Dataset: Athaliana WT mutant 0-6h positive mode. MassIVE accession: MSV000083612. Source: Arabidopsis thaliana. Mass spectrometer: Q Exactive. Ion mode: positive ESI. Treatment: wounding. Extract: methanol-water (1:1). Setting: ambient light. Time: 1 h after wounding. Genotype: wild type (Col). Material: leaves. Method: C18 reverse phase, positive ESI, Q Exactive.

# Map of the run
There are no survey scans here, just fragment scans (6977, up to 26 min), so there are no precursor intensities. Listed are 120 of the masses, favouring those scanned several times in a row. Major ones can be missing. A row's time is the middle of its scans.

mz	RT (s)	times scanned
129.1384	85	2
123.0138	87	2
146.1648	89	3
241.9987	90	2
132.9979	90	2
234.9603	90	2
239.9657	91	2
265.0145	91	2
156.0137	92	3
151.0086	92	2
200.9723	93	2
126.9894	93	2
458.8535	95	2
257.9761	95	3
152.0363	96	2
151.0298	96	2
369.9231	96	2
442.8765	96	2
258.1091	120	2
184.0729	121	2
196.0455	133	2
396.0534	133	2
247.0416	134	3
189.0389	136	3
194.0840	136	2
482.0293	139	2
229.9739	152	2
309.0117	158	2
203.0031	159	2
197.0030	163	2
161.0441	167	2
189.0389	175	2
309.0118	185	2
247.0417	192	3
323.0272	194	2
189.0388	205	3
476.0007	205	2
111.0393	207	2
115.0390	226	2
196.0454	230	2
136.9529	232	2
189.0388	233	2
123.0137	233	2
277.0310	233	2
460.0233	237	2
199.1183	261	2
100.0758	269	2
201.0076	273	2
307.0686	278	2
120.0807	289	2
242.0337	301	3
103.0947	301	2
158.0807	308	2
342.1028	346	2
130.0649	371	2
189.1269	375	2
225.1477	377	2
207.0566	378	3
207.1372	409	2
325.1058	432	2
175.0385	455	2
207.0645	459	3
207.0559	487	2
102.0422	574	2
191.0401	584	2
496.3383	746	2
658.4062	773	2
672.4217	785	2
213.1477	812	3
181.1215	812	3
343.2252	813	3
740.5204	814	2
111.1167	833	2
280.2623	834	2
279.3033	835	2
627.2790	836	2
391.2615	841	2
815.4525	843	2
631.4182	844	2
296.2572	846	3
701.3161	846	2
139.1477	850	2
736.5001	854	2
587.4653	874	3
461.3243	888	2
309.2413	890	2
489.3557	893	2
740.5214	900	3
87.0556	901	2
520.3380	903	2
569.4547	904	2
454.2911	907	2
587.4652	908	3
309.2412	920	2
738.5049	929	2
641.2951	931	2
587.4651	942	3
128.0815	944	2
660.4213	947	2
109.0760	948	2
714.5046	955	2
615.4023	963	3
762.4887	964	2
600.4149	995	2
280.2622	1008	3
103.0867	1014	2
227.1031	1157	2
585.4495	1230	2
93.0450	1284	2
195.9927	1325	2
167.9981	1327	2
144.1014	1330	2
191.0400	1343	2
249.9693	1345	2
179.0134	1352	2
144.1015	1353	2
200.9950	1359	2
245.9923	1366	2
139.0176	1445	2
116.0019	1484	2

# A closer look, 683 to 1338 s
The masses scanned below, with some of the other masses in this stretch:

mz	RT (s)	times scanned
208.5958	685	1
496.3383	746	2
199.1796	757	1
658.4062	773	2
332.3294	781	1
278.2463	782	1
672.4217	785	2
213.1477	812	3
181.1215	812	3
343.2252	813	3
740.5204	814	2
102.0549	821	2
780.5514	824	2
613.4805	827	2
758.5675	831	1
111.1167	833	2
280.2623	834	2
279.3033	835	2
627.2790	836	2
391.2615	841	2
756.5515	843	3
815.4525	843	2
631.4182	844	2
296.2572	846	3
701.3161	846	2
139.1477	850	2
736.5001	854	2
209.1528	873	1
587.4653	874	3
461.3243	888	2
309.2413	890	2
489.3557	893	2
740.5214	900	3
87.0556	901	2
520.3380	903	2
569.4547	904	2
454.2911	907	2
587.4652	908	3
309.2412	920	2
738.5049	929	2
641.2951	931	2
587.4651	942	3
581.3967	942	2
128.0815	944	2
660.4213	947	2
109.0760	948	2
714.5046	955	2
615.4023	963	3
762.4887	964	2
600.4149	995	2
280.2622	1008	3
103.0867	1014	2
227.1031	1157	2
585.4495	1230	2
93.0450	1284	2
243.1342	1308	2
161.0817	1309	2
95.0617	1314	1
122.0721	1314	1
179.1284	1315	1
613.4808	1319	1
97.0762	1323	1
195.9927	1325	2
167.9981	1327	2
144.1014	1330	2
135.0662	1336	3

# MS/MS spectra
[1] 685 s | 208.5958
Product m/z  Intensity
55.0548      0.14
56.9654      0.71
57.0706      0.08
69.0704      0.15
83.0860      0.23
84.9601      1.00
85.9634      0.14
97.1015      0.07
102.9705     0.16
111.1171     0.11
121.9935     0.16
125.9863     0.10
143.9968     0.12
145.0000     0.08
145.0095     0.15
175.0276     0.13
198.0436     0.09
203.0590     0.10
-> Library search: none. No formula scored well.

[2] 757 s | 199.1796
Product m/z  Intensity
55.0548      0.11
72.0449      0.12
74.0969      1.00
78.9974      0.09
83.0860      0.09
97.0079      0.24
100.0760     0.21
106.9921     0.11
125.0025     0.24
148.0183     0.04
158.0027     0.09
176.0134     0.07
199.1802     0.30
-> Ion C11H23N2O+, likely [M+H]+ of C11H22N2O; structure open. Estimated probability 0.79.
Ranked candidates for C11H22N2O [M+H]+: 0.13 3-cyclohexyl-1,1-diethylurea, CCN(CC)C(=O)NC1CCCCC1; 0.87 something else
Assigned peaks: 55.0548: C4H7+; 72.0449: C3H6NO+; 74.0969: C4H12N+; 83.0860: C6H11+; 100.0760: C5H10NO+ (C6H13N lost); 199.1802: C11H23N2O+ precursor

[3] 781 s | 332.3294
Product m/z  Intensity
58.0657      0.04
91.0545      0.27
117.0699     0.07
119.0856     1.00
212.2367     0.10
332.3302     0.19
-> Tentative composition C23H42N+. Estimated probability 0.79.
Ranked candidates for C23H42N [M]+: 0.27 dodecyl-[(4-ethylphenyl)methyl]-dimethylazanium, CCCCCCCCCCCC[N+](C)(C)Cc1ccc(CC)cc1; 0.08 Benzyl-dimethyl-tetradecylammonium, CCCCCCCCCCCCCC[N+](C)(C)Cc1ccccc1; 0.06 dodecyl-dimethyl-(1-phenylpropan-2-yl)azanium, CCCCCCCCCCCC[N+](C)(C)C(C)Cc1ccccc1; 0.59 something else
Assigned peaks: 58.0657: C3H8N+; 91.0545: C7H7+; 117.0699: C9H9+; 119.0856: C9H11+; 332.3302: C23H42N+ precursor

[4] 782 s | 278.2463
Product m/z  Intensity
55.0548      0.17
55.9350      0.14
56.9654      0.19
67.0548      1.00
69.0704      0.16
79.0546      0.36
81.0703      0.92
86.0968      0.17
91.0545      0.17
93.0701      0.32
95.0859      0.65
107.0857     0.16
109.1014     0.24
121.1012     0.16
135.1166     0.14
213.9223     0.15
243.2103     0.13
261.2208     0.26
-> A weak lead: FA 18:3 amide, C18H31NO, [M+H]+. Estimated probability 0.54.
Assigned peaks: 55.0548: C4H7+; 67.0548: C5H7+; 69.0704: C5H9+; 79.0546: C6H7+; 81.0703: C6H9+; 86.0968: C5H12N+; 91.0545: C7H7+; 93.0701: C7H9+; 95.0859: C7H11+; 107.0857: C8H11+; 109.1014: C8H13+; 121.1012: C9H13+; 135.1166: C10H15+; 243.2103: C18H27+ (H2O + NH3 lost); 261.2208: C18H29O+ (NH3 lost)

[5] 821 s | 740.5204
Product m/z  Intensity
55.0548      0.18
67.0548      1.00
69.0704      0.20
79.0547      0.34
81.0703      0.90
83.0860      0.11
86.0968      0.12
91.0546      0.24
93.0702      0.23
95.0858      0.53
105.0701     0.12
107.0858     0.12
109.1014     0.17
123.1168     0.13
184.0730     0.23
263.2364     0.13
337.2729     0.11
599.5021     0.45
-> Composition C41H75NO8P+; not identified further. Estimated probability 0.99. Likely class: Glycerophospholipids.
Assigned peaks: 55.0548: C4H7+; 67.0548: C5H7+; 69.0704: C5H9+; 79.0547: C6H7+; 81.0703: C6H9+; 83.0860: C6H11+; 86.0968: C5H12N+; 91.0546: C7H7+; 93.0702: C7H9+; 95.0858: C7H11+; 105.0701: C8H9+; 107.0858: C8H11+; 109.1014: C8H13+; 123.1168: C9H15+; 184.0730: C5H15NO4P+

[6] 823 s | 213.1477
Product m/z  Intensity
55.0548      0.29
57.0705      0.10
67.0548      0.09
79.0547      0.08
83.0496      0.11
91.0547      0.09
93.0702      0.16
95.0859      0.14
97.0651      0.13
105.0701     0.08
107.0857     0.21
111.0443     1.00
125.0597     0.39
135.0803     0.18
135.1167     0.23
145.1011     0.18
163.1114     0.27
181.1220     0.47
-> Ion C12H21O3+, likely [M+H]+ of C12H20O3; structure open. Estimated probability 0.96.
Assigned peaks: 55.0548: C4H7+; 57.0705: C4H9+; 67.0548: C5H7+; 79.0547: C6H7+; 83.0496: C5H7O+; 91.0547: C7H7+; 93.0702: C7H9+; 95.0859: C7H11+; 97.0651: C6H9O+; 105.0701: C8H9+; 107.0857: C8H11+; 111.0443: C6H7O2+; 125.0597: C7H9O2+ (C5H12O lost); 135.0803: C9H11O+; 135.1167: C10H15+ (C2H6O3 lost); 145.1011: C11H13+; 163.1114: C11H15O+; 181.1220: C11H17O2+ (CH4O lost)

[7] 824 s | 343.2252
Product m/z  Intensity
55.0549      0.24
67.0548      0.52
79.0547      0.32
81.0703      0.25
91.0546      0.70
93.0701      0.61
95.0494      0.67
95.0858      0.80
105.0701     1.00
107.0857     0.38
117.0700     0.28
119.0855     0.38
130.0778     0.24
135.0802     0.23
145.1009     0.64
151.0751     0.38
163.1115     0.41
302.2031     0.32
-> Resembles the [M+H]+ spectrum of Tibolone (C#CC1(O)CCC2C3C(C)CC4=C(CCC(=O)C4)C3CCC21C, m/z 313.2162); the precursor differs by +CH2O. Ion C22H31O3+, neutral C22H30O3. Treat the relationship as a lead only.
Assigned peaks: 55.0549: C4H7+; 67.0548: C5H7+; 79.0547: C6H7+; 81.0703: C6H9+; 91.0546: C7H7+; 93.0701: C7H9+; 95.0494: C6H7O+; 95.0858: C7H11+; 105.0701: C8H9+; 107.0857: C8H11+; 117.0700: C9H9+; 119.0855: C9H11+; 130.0778: C10H10+•; 135.0802: C9H11O+; 145.1009: C11H13+; 151.0751: C9H11O2+; 163.1115: C11H15O+

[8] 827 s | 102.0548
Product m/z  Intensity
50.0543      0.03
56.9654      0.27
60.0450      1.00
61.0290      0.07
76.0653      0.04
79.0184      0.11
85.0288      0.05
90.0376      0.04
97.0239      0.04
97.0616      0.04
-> Composition C4H8NO2+; not identified further. Estimated probability 0.99. Likely class: Carboxylic acids and derivatives.
Assigned peaks: 60.0450: C2H6NO+ (C2H2O lost); 61.0290: C2H5O2+ (C2H3N lost); 85.0288: C4H5O2+ (NH3 lost)

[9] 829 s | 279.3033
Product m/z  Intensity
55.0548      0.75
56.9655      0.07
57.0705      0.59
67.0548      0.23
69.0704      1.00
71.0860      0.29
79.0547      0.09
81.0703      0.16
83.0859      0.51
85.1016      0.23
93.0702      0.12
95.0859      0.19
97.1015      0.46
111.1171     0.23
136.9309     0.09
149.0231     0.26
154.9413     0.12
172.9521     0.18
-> Composition C20H39+; not identified further. Estimated probability 1.00.
Assigned peaks: 55.0548: C4H7+; 57.0705: C4H9+; 67.0548: C5H7+; 69.0704: C5H9+; 71.0860: C5H11+; 81.0703: C6H9+; 83.0859: C6H11+; 85.1016: C6H13+; 95.0859: C7H11+; 97.1015: C7H13+; 111.1171: C8H15+

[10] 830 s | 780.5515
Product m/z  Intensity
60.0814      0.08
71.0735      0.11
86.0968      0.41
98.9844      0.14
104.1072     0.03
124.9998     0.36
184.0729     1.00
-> Fragments are those of a phosphatidylcholine. Mass fits PC 36:5, C44H78NO8P, as [M+H]+.
Assigned peaks: 60.0814: C3H10N+; 86.0968: C5H12N+; 98.9844: H4O4P+; 124.9998: C2H6O4P+; 184.0729: C5H15NO4P+

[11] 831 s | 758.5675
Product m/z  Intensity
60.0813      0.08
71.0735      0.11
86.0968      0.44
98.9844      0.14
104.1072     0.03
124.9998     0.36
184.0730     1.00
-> Level 3: PC 34:2 | C42H80NO8P | [M+H]+. Sum composition; the individual chains are not resolved.
Assigned peaks: 60.0813: C3H10N+; 86.0968: C5H12N+; 98.9844: H4O4P+; 124.9998: C2H6O4P+; 184.0730: C5H15NO4P+

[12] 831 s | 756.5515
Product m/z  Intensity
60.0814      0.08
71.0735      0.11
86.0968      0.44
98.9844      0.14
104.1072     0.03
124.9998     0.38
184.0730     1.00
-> Fragments are those of a phosphatidylcholine. Mass fits PC 34:3, C42H78NO8P, as [M+H]+. Only the total of carbons and double bonds is known.
Assigned peaks: 60.0814: C3H10N+; 86.0968: C5H12N+; 98.9844: H4O4P+; 124.9998: C2H6O4P+; 184.0730: C5H15NO4P+

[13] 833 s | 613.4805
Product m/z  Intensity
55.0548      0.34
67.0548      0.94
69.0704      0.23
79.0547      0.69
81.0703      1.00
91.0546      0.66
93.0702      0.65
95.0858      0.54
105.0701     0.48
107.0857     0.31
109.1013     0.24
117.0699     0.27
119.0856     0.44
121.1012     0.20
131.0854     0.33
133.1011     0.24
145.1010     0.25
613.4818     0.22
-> Ion C39H65O5+, likely [M+H]+ of C39H64O5; structure open. Estimated probability 0.98. Likely class: Glycerolipids.
Assigned peaks: 55.0548: C4H7+; 67.0548: C5H7+; 69.0704: C5H9+; 79.0547: C6H7+; 81.0703: C6H9+; 91.0546: C7H7+; 93.0702: C7H9+; 95.0858: C7H11+; 105.0701: C8H9+; 107.0857: C8H11+; 109.1013: C8H13+; 117.0699: C9H9+; 119.0856: C9H11+; 121.1012: C9H13+; 131.0854: C10H11+; 133.1011: C10H13+; 145.1010: C11H13+; 613.4818: C39H65O5+ precursor

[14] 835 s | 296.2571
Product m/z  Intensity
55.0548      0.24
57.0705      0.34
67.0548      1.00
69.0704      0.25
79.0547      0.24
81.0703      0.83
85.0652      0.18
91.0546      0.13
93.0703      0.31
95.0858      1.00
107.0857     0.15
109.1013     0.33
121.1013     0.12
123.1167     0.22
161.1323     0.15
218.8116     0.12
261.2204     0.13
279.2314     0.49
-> Composition C18H34NO2+; not identified further. Estimated probability 0.98.
Assigned peaks: 55.0548: C4H7+; 57.0705: C4H9+; 67.0548: C5H7+; 69.0704: C5H9+; 79.0547: C6H7+; 81.0703: C6H9+; 85.0652: C5H9O+; 91.0546: C7H7+; 93.0703: C7H9+; 95.0858: C7H11+; 107.0857: C8H11+; 109.1013: C8H13+; 121.1013: C9H13+; 123.1167: C9H15+; 161.1323: C12H17+; 279.2314: C18H31O2+ (NH3 lost)

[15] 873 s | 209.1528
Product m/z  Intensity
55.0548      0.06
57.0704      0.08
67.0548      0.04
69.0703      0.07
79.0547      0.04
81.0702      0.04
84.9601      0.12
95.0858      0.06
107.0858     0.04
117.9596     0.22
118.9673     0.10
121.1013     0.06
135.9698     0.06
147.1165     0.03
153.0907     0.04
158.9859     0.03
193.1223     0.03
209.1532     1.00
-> Composition C13H21O2+; not identified further. Estimated probability 0.98.
Ranked candidates for C13H20O2 [M+H]+: 0.25 CC(=O)C=CC12OC1(C)CCCC2(C)C; 0.04 Carvyl propionate, C=C(C)C1CC=C(C)C(OC(=O)CC)C1; 0.71 something else
Assigned peaks: 55.0548: C4H7+; 57.0704: C4H9+; 67.0548: C5H7+; 69.0703: C5H9+; 79.0547: C6H7+; 81.0702: C6H9+; 95.0858: C7H11+; 107.0858: C8H11+; 121.1013: C9H13+ (C4H8O2 lost); 147.1165: C11H15+ (C2H6O2 lost); 153.0907: C9H13O2+ (C4H8 lost); 193.1223: C12H17O2+ (CH4 lost); 209.1532: C13H21O2+ precursor

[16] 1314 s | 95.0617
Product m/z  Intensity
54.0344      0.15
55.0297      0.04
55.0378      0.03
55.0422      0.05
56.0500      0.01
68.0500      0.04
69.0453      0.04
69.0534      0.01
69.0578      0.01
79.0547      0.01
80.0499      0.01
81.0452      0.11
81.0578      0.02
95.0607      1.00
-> Composition C5H7N2+; not identified further. Estimated probability 0.92.
Assigned peaks: 54.0344: C3H4N+ (C2H3N lost); 55.0297: C2H3N2+ (C3H4 lost); 56.0500: C3H6N+ (C2HN lost); 68.0500: C4H6N+ (HCN lost); 69.0453: C3H5N2+ (C2H2 lost); 81.0452: C4H5N2+ (CH2 lost); 95.0607: C5H7N2+ precursor

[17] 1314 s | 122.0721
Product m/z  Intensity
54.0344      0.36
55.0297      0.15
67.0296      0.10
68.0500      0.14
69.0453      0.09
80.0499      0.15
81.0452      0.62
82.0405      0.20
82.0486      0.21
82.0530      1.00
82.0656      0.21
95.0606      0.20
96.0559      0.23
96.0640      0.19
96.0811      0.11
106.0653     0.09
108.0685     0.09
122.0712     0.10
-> Composition C6H8N3+; not identified further. Estimated probability 0.92.
Assigned peaks: 54.0344: C3H4N+ (C3H4N2 lost); 55.0297: C2H3N2+ (C4H5N lost); 67.0296: C3H3N2+ (C3H5N lost); 68.0500: C4H6N+ (C2H2N2 lost); 69.0453: C3H5N2+ (C3H3N lost); 80.0499: C5H6N+ (CH2N2 lost); 81.0452: C4H5N2+ (C2H3N lost); 82.0405: C3H4N3+ (C3H4 lost); 82.0656: C5H8N+ (CN2 lost); 95.0606: C5H7N2+ (HCN lost); 96.0559: C4H6N3+ (C2H2 lost); 122.0712: C6H8N3+ precursor

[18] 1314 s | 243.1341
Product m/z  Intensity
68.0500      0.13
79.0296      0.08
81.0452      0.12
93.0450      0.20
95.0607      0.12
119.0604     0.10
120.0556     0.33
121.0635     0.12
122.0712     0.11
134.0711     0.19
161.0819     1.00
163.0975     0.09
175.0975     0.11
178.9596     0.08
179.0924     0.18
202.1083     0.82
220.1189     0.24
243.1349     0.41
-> Composition C12H15N6+; not identified further. This ion alone may not settle the call. Estimated probability 0.95.
Assigned peaks: 68.0500: C4H6N+; 79.0296: C4H3N2+; 81.0452: C4H5N2+; 93.0450: C5H5N2+; 95.0607: C5H7N2+; 119.0604: C7H7N2+; 120.0556: C6H6N3+; 121.0635: C6H7N3+•; 122.0712: C6H8N3+; 134.0711: C7H8N3+; 161.0819: C8H9N4+ (C4H6N2 lost); 163.0975: C8H11N4+ (C4H4N2 lost); 175.0975: C9H11N4+ (C3H4N2 lost); 202.1083: C10H12N5+ (C2H3N lost); 243.1349: C12H15N6+ precursor

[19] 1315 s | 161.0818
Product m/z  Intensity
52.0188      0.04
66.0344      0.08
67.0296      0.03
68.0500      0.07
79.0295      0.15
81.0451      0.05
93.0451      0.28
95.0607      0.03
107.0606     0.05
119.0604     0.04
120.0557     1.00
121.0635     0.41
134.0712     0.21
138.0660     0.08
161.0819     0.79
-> Composition C8H9N4+; not identified further. Estimated probability 1.00.
Assigned peaks: 52.0188: C3H2N+; 66.0344: C4H4N+ (C4H5N3 lost); 68.0500: C4H6N+ (C4H3N3 lost); 79.0295: C4H3N2+ (C4H6N2 lost); 81.0451: C4H5N2+ (C4H4N2 lost); 93.0451: C5H5N2+ (C3H4N2 lost); 107.0606: C6H7N2+ (C2H2N2 lost); 119.0604: C7H7N2+ (CH2N2 lost); 120.0557: C6H6N3+ (C2H3N lost); 121.0635: C6H7N3+•; 134.0712: C7H8N3+ (HCN lost); 161.0819: C8H9N4+ precursor

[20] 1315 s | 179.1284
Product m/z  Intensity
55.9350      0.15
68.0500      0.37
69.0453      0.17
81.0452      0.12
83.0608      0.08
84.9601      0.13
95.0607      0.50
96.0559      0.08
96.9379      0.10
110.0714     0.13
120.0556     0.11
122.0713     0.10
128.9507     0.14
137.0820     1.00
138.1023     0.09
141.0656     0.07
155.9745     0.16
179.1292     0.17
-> Composition C9H15N4+; not identified further. Estimated probability 0.98.
Assigned peaks: 68.0500: C4H6N+; 69.0453: C3H5N2+; 81.0452: C4H5N2+ (C5H10N2 lost); 83.0608: C4H7N2+ (C5H8N2 lost); 95.0607: C5H7N2+ (C4H8N2 lost); 96.0559: C4H6N3+ (C5H9N lost); 110.0714: C5H8N3+ (C4H7N lost); 120.0556: C6H6N3+ (C3H9N lost); 122.0713: C6H8N3+ (C3H7N lost); 137.0820: C6H9N4+ (C3H6 lost); 138.1023: C7H12N3+ (C2H3N lost); 179.1292: C9H15N4+ precursor

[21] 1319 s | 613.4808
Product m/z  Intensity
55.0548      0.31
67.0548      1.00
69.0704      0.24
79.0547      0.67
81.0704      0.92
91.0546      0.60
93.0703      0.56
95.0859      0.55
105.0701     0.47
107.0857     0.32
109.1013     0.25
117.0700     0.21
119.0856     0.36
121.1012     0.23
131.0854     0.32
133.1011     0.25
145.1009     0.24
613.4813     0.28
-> Composition C39H65O5+; not identified further. Estimated probability 1.00. Likely class: Glycerolipids.
Assigned peaks: 55.0548: C4H7+; 67.0548: C5H7+; 69.0704: C5H9+; 79.0547: C6H7+; 81.0704: C6H9+; 91.0546: C7H7+; 93.0703: C7H9+; 95.0859: C7H11+; 105.0701: C8H9+; 107.0857: C8H11+; 109.1013: C8H13+; 117.0700: C9H9+; 119.0856: C9H11+; 121.1012: C9H13+; 131.0854: C10H11+; 133.1011: C10H13+; 145.1009: C11H13+; 613.4813: C39H65O5+ precursor

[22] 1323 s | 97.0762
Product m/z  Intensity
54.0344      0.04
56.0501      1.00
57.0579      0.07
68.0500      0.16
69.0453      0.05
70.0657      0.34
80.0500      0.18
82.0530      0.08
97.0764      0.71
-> Composition C5H9N2+; not identified further. Estimated probability 1.00.
Assigned peaks: 56.0501: C3H6N+ (C2H3N lost); 68.0500: C4H6N+ (CH3N lost); 69.0453: C3H5N2+ (C2H4 lost); 70.0657: C4H8N+ (HCN lost); 80.0500: C5H6N+ (NH3 lost); 97.0764: C5H9N2+ precursor

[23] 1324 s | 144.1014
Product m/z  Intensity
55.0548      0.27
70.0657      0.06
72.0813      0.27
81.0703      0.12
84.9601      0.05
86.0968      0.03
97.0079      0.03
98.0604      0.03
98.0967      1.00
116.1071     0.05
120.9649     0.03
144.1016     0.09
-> Composition C7H14NO2+; not identified further. Estimated probability 1.00.
Assigned peaks: 55.0548: C4H7+ (C3H7NO2 lost); 70.0657: C4H8N+ (C3H6O2 lost); 72.0813: C4H10N+ (C3H4O2 lost); 81.0703: C6H9+ (CH5NO2 lost); 98.0967: C6H12N+ (CH2O2 lost); 116.1071: C6H14NO+ (CO lost); 144.1016: C7H14NO2+ precursor

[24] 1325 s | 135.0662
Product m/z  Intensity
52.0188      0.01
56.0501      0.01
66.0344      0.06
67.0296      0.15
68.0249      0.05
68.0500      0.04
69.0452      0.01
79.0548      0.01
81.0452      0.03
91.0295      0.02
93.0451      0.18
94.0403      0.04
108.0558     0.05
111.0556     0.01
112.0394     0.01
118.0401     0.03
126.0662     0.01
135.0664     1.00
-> Ion C6H7N4+, likely [M+H]+ of C6H6N4; structure open. Estimated probability 0.99.
Ranked candidates for C6H6N4 [M+H]+: 0.13 (4-methylpyrimidin-2-yl)cyanamide, Cc1ccnc(NC#N)n1; 0.04 2,5-dimethylimidazo[4,5-d]imidazole, CC1=NC2=NC(C)=NC2=N1; 0.83 something else
Assigned peaks: 52.0188: C3H2N+ (C3H5N3 lost); 66.0344: C4H4N+ (C2H3N3 lost); 67.0296: C3H3N2+ (C3H4N2 lost); 68.0500: C4H6N+ (C2HN3 lost); 69.0452: C3H5N2+ (C3H2N2 lost); 81.0452: C4H5N2+ (C2H2N2 lost); 91.0295: C5H3N2+ (CH4N2 lost); 93.0451: C5H5N2+ (CH2N2 lost); 94.0403: C4H4N3+ (C2H3N lost); 108.0558: C5H6N3+ (HCN lost); 118.0401: C6H4N3+ (NH3 lost); 135.0664: C6H7N4+ precursor

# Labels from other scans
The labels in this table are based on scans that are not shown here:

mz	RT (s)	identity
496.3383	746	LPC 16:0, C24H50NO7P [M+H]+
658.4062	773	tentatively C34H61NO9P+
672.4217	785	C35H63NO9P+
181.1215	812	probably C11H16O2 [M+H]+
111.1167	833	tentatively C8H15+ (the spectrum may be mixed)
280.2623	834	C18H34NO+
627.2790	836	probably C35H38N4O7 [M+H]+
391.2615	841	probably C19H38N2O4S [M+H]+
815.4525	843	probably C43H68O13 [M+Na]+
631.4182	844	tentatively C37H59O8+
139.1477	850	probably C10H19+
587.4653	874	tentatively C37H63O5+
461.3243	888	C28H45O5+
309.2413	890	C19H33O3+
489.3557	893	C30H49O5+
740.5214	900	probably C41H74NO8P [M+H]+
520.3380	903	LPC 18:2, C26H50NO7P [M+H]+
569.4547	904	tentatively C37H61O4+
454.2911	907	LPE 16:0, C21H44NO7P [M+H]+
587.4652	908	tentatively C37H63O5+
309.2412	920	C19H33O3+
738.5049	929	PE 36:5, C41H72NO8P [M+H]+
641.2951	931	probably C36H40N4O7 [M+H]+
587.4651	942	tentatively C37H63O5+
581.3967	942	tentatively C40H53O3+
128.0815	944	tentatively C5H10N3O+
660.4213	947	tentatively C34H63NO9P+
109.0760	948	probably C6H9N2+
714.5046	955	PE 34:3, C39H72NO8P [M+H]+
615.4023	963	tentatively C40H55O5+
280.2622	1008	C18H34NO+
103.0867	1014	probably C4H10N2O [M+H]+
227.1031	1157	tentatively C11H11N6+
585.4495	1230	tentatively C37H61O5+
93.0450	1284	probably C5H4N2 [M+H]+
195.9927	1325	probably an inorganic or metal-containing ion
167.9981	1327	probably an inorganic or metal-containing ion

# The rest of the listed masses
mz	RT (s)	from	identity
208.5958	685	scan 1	no label
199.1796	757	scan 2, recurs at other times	probably C11H22N2O [M+H]+ (perhaps background, or a peak's tail)
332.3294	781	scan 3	tentatively C23H42N+
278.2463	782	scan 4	tentatively FA 18:3 amide, C18H31NO [M+H]+
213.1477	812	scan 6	probably C12H20O3 [M+H]+
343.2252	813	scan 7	probably C22H30O3 [M+H]+
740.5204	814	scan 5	C41H75NO8P+
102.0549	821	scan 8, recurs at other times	C4H8NO2+ (perhaps background, or a peak's tail)
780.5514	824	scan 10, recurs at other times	PC 36:5, C44H78NO8P [M+H]+ (perhaps background, or a peak's tail)
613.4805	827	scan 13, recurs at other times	probably C39H64O5 [M+H]+ (perhaps background, or a peak's tail)
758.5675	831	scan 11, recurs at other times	PC 34:2, C42H80NO8P [M+H]+ (perhaps background, or a peak's tail)
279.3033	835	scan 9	C20H39+
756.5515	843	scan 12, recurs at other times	PC 34:3, C42H78NO8P [M+H]+ (perhaps background, or a peak's tail)
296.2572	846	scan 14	C18H34NO2+
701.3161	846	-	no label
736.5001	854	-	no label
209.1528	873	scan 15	C13H21O2+
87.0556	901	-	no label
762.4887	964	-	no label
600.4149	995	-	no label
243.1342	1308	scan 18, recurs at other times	probably C12H15N6+ (perhaps background, or a peak's tail)
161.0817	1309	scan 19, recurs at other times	C8H9N4+ (perhaps background, or a peak's tail)
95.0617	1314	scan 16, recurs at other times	C5H7N2+ (perhaps background, or a peak's tail)
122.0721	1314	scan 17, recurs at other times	C6H8N3+ (perhaps background, or a peak's tail)
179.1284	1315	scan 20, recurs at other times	C9H15N4+ (perhaps background, or a peak's tail)
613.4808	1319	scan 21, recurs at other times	C39H65O5+ (perhaps background, or a peak's tail)
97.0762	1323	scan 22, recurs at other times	C5H9N2+ (perhaps background, or a peak's tail)
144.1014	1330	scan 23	C7H14NO2+
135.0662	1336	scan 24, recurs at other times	probably C6H6N4 [M+H]+ (perhaps background, or a peak's tail)